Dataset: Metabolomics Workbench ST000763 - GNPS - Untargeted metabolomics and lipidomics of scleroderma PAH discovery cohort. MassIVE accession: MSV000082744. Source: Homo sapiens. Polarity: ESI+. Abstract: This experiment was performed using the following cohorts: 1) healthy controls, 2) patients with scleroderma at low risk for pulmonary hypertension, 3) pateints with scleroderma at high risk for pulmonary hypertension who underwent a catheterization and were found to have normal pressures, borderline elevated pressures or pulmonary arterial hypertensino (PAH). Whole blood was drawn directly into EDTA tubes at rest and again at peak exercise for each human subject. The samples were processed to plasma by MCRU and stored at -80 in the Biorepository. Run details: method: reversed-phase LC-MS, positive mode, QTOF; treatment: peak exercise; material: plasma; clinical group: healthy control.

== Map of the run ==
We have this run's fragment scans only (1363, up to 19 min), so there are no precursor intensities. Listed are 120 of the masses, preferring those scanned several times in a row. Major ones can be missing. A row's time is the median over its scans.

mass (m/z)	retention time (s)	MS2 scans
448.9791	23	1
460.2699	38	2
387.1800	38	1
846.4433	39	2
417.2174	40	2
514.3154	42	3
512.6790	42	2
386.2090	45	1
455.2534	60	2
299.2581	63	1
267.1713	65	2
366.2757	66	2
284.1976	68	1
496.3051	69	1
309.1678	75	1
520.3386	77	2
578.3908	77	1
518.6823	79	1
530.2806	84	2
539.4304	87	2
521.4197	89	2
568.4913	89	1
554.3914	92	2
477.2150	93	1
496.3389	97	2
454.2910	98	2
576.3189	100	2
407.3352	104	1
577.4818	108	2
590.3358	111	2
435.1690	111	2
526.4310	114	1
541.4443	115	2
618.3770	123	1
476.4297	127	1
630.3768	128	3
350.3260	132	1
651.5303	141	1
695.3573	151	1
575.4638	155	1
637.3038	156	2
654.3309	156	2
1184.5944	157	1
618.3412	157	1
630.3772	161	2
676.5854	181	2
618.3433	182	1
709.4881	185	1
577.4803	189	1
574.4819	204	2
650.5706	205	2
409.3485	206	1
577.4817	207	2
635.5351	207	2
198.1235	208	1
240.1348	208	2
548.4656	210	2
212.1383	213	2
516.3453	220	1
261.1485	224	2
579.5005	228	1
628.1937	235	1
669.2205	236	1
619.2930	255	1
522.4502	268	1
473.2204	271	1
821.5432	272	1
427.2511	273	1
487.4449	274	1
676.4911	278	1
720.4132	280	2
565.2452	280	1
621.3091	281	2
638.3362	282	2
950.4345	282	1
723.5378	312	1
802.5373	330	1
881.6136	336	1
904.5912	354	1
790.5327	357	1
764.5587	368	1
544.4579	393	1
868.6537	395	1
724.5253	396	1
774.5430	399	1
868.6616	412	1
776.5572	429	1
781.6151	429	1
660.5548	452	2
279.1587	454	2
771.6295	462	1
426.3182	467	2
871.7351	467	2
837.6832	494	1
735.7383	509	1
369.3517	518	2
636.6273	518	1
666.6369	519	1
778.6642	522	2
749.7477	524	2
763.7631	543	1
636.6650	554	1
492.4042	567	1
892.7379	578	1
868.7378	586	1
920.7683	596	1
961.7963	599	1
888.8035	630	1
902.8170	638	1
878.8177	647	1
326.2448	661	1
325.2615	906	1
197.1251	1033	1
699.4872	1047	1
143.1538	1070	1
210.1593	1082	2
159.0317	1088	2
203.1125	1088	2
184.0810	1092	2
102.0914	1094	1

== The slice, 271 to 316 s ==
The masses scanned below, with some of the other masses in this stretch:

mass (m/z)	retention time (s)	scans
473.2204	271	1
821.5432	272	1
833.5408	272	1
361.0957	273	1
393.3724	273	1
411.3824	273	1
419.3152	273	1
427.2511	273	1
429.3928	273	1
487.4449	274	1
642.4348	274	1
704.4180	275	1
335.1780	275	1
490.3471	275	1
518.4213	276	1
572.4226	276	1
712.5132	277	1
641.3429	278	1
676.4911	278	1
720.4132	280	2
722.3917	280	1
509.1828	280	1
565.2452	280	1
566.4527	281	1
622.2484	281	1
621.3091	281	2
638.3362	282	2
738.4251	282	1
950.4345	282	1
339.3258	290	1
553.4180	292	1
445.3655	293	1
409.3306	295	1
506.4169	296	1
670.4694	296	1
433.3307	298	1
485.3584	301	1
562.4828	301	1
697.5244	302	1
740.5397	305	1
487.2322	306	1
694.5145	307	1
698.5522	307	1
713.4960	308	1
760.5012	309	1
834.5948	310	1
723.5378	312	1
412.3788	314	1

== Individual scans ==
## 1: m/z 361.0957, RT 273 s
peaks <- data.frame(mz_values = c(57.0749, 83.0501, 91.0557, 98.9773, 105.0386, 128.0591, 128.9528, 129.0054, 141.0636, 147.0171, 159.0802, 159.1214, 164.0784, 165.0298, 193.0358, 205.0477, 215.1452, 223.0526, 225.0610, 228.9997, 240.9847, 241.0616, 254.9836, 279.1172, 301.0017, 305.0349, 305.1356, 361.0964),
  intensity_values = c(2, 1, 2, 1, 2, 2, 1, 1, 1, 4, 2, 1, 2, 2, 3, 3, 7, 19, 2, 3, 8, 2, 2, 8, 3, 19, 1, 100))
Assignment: Best ion formula, uncertain: C15H23O6P2+. May be an in-source fragment.

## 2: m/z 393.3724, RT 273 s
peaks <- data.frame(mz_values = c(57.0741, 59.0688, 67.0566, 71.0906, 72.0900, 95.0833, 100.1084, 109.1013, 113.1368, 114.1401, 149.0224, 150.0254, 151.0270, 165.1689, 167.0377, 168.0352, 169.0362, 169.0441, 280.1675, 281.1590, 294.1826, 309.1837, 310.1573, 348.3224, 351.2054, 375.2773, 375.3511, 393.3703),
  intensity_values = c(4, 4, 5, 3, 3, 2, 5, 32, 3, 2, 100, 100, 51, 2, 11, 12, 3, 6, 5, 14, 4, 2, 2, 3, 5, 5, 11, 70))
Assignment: Best ion formula, uncertain: C26H49O2+. This ion alone may not settle the call. Some main peaks are unassigned, so the spectrum may be mixed.

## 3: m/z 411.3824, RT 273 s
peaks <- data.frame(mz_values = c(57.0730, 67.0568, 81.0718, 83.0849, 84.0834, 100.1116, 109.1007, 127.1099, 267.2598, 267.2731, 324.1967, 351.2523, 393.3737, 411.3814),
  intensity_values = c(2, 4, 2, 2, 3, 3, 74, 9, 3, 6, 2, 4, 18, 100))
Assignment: Best ion formula, uncertain: C26H51O3+. This scan alone may not settle the call.
Fragment ions: m/z 109.1007 C8H13+ | m/z 393.3737 C26H49O2+ loss of H2O | m/z 411.3814 C26H51O3+ (precursor)

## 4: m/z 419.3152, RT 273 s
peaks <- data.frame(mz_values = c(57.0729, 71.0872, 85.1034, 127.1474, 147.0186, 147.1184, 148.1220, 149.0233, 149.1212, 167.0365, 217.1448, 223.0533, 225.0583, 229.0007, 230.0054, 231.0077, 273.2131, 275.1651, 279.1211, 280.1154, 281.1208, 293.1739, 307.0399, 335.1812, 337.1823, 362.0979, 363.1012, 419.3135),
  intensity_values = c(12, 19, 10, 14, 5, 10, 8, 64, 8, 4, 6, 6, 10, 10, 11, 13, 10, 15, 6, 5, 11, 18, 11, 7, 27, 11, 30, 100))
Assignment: Ion C26H43O4+, likely [M+H]+ of C26H42O4; structure open.

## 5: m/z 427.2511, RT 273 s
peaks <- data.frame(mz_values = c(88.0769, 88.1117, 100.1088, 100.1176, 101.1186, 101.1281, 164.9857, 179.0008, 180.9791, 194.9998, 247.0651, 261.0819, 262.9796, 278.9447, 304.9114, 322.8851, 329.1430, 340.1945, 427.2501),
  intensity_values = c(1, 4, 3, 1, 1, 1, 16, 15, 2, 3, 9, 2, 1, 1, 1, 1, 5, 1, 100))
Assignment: Tentative formulas, best first: C26H36ClN2O+ 0.11. Small ions: 88.1117 C5H14N+, 88.0769 C4H10NO+.

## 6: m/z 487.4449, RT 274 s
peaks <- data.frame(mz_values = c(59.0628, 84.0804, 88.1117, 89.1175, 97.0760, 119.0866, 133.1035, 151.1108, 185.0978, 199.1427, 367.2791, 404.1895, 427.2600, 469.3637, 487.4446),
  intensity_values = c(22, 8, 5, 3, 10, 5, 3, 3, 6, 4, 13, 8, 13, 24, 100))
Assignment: Small ions: 119.0866 C9H11+, 97.0760 C5H9N2+, 88.1117 C5H14N+, 84.0804 C5H10N+. Commonly read as 84.0804 (lysine or pipecolate immonium), though other structures fit.

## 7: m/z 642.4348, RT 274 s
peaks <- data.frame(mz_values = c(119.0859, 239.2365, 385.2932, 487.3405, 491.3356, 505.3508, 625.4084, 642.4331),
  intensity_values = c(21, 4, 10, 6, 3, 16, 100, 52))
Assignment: Tentative formulas, best first: C38H60NO7+ 0.81. Top candidate: [M+NH4]+ of C38H56O7. Under C38H60NO7+: fragments: 625.4084 C38H57O7+, 505.3508 C30H49O6+, 487.3405 C30H47O5+, 385.2932 C22H41O5+, 119.0859 C9H11+. Neutral losses: NH3 to 625.4084.

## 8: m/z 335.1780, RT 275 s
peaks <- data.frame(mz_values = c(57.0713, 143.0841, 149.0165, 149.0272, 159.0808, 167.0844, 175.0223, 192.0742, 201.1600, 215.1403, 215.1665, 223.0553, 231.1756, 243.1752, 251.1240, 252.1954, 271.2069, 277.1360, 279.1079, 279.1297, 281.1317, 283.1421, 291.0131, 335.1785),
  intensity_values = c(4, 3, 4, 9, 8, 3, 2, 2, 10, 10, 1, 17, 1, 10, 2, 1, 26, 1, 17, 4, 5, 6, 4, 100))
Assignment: Best ion formula, uncertain: C19H28O3P+. May be an in-source fragment.

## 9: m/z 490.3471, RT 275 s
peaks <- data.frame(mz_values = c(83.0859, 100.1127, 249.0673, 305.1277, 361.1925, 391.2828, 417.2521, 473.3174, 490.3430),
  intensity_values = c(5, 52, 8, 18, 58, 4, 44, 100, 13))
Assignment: Best ion formula, uncertain: C29H49NO3P+.
Fragment ions: m/z 83.0859 C6H11+ | m/z 249.0673 C13H14O3P+ | m/z 361.1925 C21H30O3P+ | m/z 473.3174 C29H46O3P+ loss of NH3 | m/z 490.3430 C29H49NO3P+ (precursor)

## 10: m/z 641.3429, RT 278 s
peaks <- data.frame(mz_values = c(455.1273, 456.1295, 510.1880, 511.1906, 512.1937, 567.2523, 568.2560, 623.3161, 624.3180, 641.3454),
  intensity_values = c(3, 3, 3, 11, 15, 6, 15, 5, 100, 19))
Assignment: Tentative formulas, best first: C39H46N4NaO3+ 0.10. Neutral losses: NH3 to 624.3180.

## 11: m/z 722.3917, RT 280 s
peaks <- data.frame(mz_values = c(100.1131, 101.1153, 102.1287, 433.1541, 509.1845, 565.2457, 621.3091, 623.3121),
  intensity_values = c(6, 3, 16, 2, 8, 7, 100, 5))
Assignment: Small ions: 102.1287 C6H16N+, 100.1131 C6H14N+.

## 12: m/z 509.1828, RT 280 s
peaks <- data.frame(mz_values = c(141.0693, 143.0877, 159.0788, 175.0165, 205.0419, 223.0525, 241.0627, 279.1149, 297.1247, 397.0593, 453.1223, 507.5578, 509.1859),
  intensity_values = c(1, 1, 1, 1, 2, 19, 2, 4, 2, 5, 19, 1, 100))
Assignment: Likely metal adduct ion.

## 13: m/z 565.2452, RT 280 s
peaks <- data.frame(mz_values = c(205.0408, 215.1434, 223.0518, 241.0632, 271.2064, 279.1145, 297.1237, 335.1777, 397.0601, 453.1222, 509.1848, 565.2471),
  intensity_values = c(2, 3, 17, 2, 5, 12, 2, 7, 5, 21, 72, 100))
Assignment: Best ion formula, uncertain: C29H43O7P2+.
Fragment ions: m/z 223.0518 C11H12O3P+ | m/z 271.2064 C19H27O+ | m/z 397.0601 C17H19O7P2+ | m/z 453.1222 C21H27O7P2+ | m/z 509.1848 C25H35O7P2+ loss of C4H8 | m/z 565.2471 C29H43O7P2+ (precursor)

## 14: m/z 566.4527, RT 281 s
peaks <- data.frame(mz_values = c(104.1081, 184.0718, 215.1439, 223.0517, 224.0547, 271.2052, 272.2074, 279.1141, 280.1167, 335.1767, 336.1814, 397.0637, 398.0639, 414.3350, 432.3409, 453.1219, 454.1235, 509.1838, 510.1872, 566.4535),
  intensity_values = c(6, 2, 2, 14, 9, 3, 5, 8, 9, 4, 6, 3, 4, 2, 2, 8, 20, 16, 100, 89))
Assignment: Best ion formula, uncertain: C30H65NO6P+.

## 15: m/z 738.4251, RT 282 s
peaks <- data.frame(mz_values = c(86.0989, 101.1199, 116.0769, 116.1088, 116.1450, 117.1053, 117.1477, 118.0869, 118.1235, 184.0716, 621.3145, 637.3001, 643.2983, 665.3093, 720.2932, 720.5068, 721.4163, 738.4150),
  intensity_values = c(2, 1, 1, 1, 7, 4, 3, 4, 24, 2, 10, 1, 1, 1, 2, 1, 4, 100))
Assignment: Small ions: 118.1235 C6H16NO+, 118.0869 C5H12NO2+.

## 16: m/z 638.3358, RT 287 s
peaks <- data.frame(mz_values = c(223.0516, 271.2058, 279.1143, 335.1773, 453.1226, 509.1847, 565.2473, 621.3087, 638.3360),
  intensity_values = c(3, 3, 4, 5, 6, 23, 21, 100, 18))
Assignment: Best ion formula, uncertain: C33H54NO7P2+.
Fragment ions: m/z 453.1226 C21H27O7P2+ | m/z 509.1847 C25H35O7P2+ | m/z 565.2473 C29H43O7P2+ loss of C4H11N | m/z 621.3087 C33H51O7P2+ loss of NH3 | m/z 638.3360 C33H54NO7P2+ (precursor)
Candidates for C33H50O7P2 [M+NH4]+, with the chance of each: 0.39 CC(C)(C)c1ccc(OP2OCC3(CO2)COP(=O)(Oc2ccc(C(C)(C)C)cc2C(C)(C)C)OC3)c(C(C)(C)C)c1 | 0.61 other

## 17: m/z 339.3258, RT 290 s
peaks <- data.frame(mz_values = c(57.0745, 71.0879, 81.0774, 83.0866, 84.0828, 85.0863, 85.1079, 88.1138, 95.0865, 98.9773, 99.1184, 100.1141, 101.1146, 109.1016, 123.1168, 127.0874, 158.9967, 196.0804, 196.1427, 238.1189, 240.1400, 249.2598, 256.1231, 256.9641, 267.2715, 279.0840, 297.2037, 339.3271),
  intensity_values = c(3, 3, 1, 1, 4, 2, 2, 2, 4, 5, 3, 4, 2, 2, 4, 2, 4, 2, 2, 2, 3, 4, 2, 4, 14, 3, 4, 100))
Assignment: Small ions: 127.0874 C6H11N2O+, 123.1168 C9H15+, 109.1016 C8H13+, 95.0865 C7H11+, 83.0866 C6H11+.

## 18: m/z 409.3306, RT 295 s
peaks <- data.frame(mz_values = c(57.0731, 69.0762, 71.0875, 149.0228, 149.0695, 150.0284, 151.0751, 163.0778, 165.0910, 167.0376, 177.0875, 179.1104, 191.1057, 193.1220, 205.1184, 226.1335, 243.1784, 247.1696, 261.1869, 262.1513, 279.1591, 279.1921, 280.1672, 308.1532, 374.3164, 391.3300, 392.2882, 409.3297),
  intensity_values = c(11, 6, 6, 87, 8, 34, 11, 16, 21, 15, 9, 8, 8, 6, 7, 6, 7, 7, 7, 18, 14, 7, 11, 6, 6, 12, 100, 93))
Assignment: Best ion formula, uncertain: C25H45O4+. This scan alone may not settle the call.

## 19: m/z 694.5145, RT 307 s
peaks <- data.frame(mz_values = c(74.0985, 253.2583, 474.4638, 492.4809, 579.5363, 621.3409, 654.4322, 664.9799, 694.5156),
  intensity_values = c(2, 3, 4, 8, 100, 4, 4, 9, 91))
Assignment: Tentative formulas, best first: C40H73NO6P+ 0.20.

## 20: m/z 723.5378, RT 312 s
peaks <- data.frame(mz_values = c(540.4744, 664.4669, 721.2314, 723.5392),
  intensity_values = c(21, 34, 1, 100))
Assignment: A weak lead: SM 34:2;O2, C39H77N2O6P, [M+Na]+.
Fragment ions: m/z 664.4669 C36H68NNaO6P+ loss of C3H9N | m/z 723.5392 C39H77N2NaO6P+ (precursor)

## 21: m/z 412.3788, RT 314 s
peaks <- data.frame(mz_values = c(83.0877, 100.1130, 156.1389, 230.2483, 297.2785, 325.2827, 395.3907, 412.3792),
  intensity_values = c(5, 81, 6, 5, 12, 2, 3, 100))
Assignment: Ion C25H50NO3+, likely [M+H]+ of C25H49NO3; structure open.
Fragment ions: m/z 100.1130 C6H14N+ | m/z 156.1389 C9H18NO+ | m/z 230.2483 C14H32NO+ | m/z 297.2785 C19H37O2+ | m/z 412.3792 C25H50NO3+ (precursor)
Candidates for C25H49NO3 [M+H]+, with the chance of each: 0.45 2-(octadecanoylamino)heptanoic acid, CCCCCCCCCCCCCCCCCC(=O)NC(CCCCC)C(=O)O | 0.55 other

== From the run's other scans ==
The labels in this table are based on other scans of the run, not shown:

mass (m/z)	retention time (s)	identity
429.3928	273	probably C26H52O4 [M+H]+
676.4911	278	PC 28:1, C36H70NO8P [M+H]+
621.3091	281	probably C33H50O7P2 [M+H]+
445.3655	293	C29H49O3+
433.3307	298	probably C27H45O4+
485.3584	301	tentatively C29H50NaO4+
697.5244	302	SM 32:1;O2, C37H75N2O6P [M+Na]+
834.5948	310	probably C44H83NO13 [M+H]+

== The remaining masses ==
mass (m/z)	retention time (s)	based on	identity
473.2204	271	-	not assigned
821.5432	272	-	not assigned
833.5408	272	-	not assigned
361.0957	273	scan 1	tentatively C15H23O6P2+
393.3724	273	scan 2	tentatively C26H49O2+ (the spectrum may be mixed)
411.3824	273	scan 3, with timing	probably [M+H-H2O]+ of the molecule that gives 429.3928 (C26H52O4)
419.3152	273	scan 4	probably C26H42O4 [M+H]+
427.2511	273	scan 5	not assigned
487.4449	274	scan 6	not assigned
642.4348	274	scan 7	not assigned
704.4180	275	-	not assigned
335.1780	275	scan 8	tentatively C19H28O3P+
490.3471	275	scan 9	tentatively C29H49NO3P+
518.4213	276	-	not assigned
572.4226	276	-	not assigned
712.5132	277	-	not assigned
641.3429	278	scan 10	not assigned
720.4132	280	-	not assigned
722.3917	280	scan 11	not assigned
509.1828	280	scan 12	probably a metal adduct ion
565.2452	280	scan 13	tentatively C29H43O7P2+
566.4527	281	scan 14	tentatively C30H65NO6P+
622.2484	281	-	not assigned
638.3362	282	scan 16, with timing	probably [M+NH4]+ of the molecule that gives 621.3091 (C33H50O7P2)
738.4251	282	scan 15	not assigned
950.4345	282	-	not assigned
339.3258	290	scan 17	not assigned
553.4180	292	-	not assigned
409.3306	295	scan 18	tentatively C25H45O4+
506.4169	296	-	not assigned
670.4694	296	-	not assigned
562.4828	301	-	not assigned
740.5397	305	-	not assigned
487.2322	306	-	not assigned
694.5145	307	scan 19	not assigned
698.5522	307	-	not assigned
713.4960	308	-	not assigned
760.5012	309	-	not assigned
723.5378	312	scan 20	tentatively SM 34:2;O2, C39H77N2O6P [M+Na]+
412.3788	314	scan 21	probably C25H49NO3 [M+H]+

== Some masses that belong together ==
- At 273 s, 2 masses probably come from one molecule, C26H52O4: 429.3928 [M+H]+ and 411.3824 [M+H-H2O]+.
- At 281 s, 2 masses probably come from one molecule, C33H50O7P2: 621.3091 [M+H]+ and 638.3362 [M+NH4]+.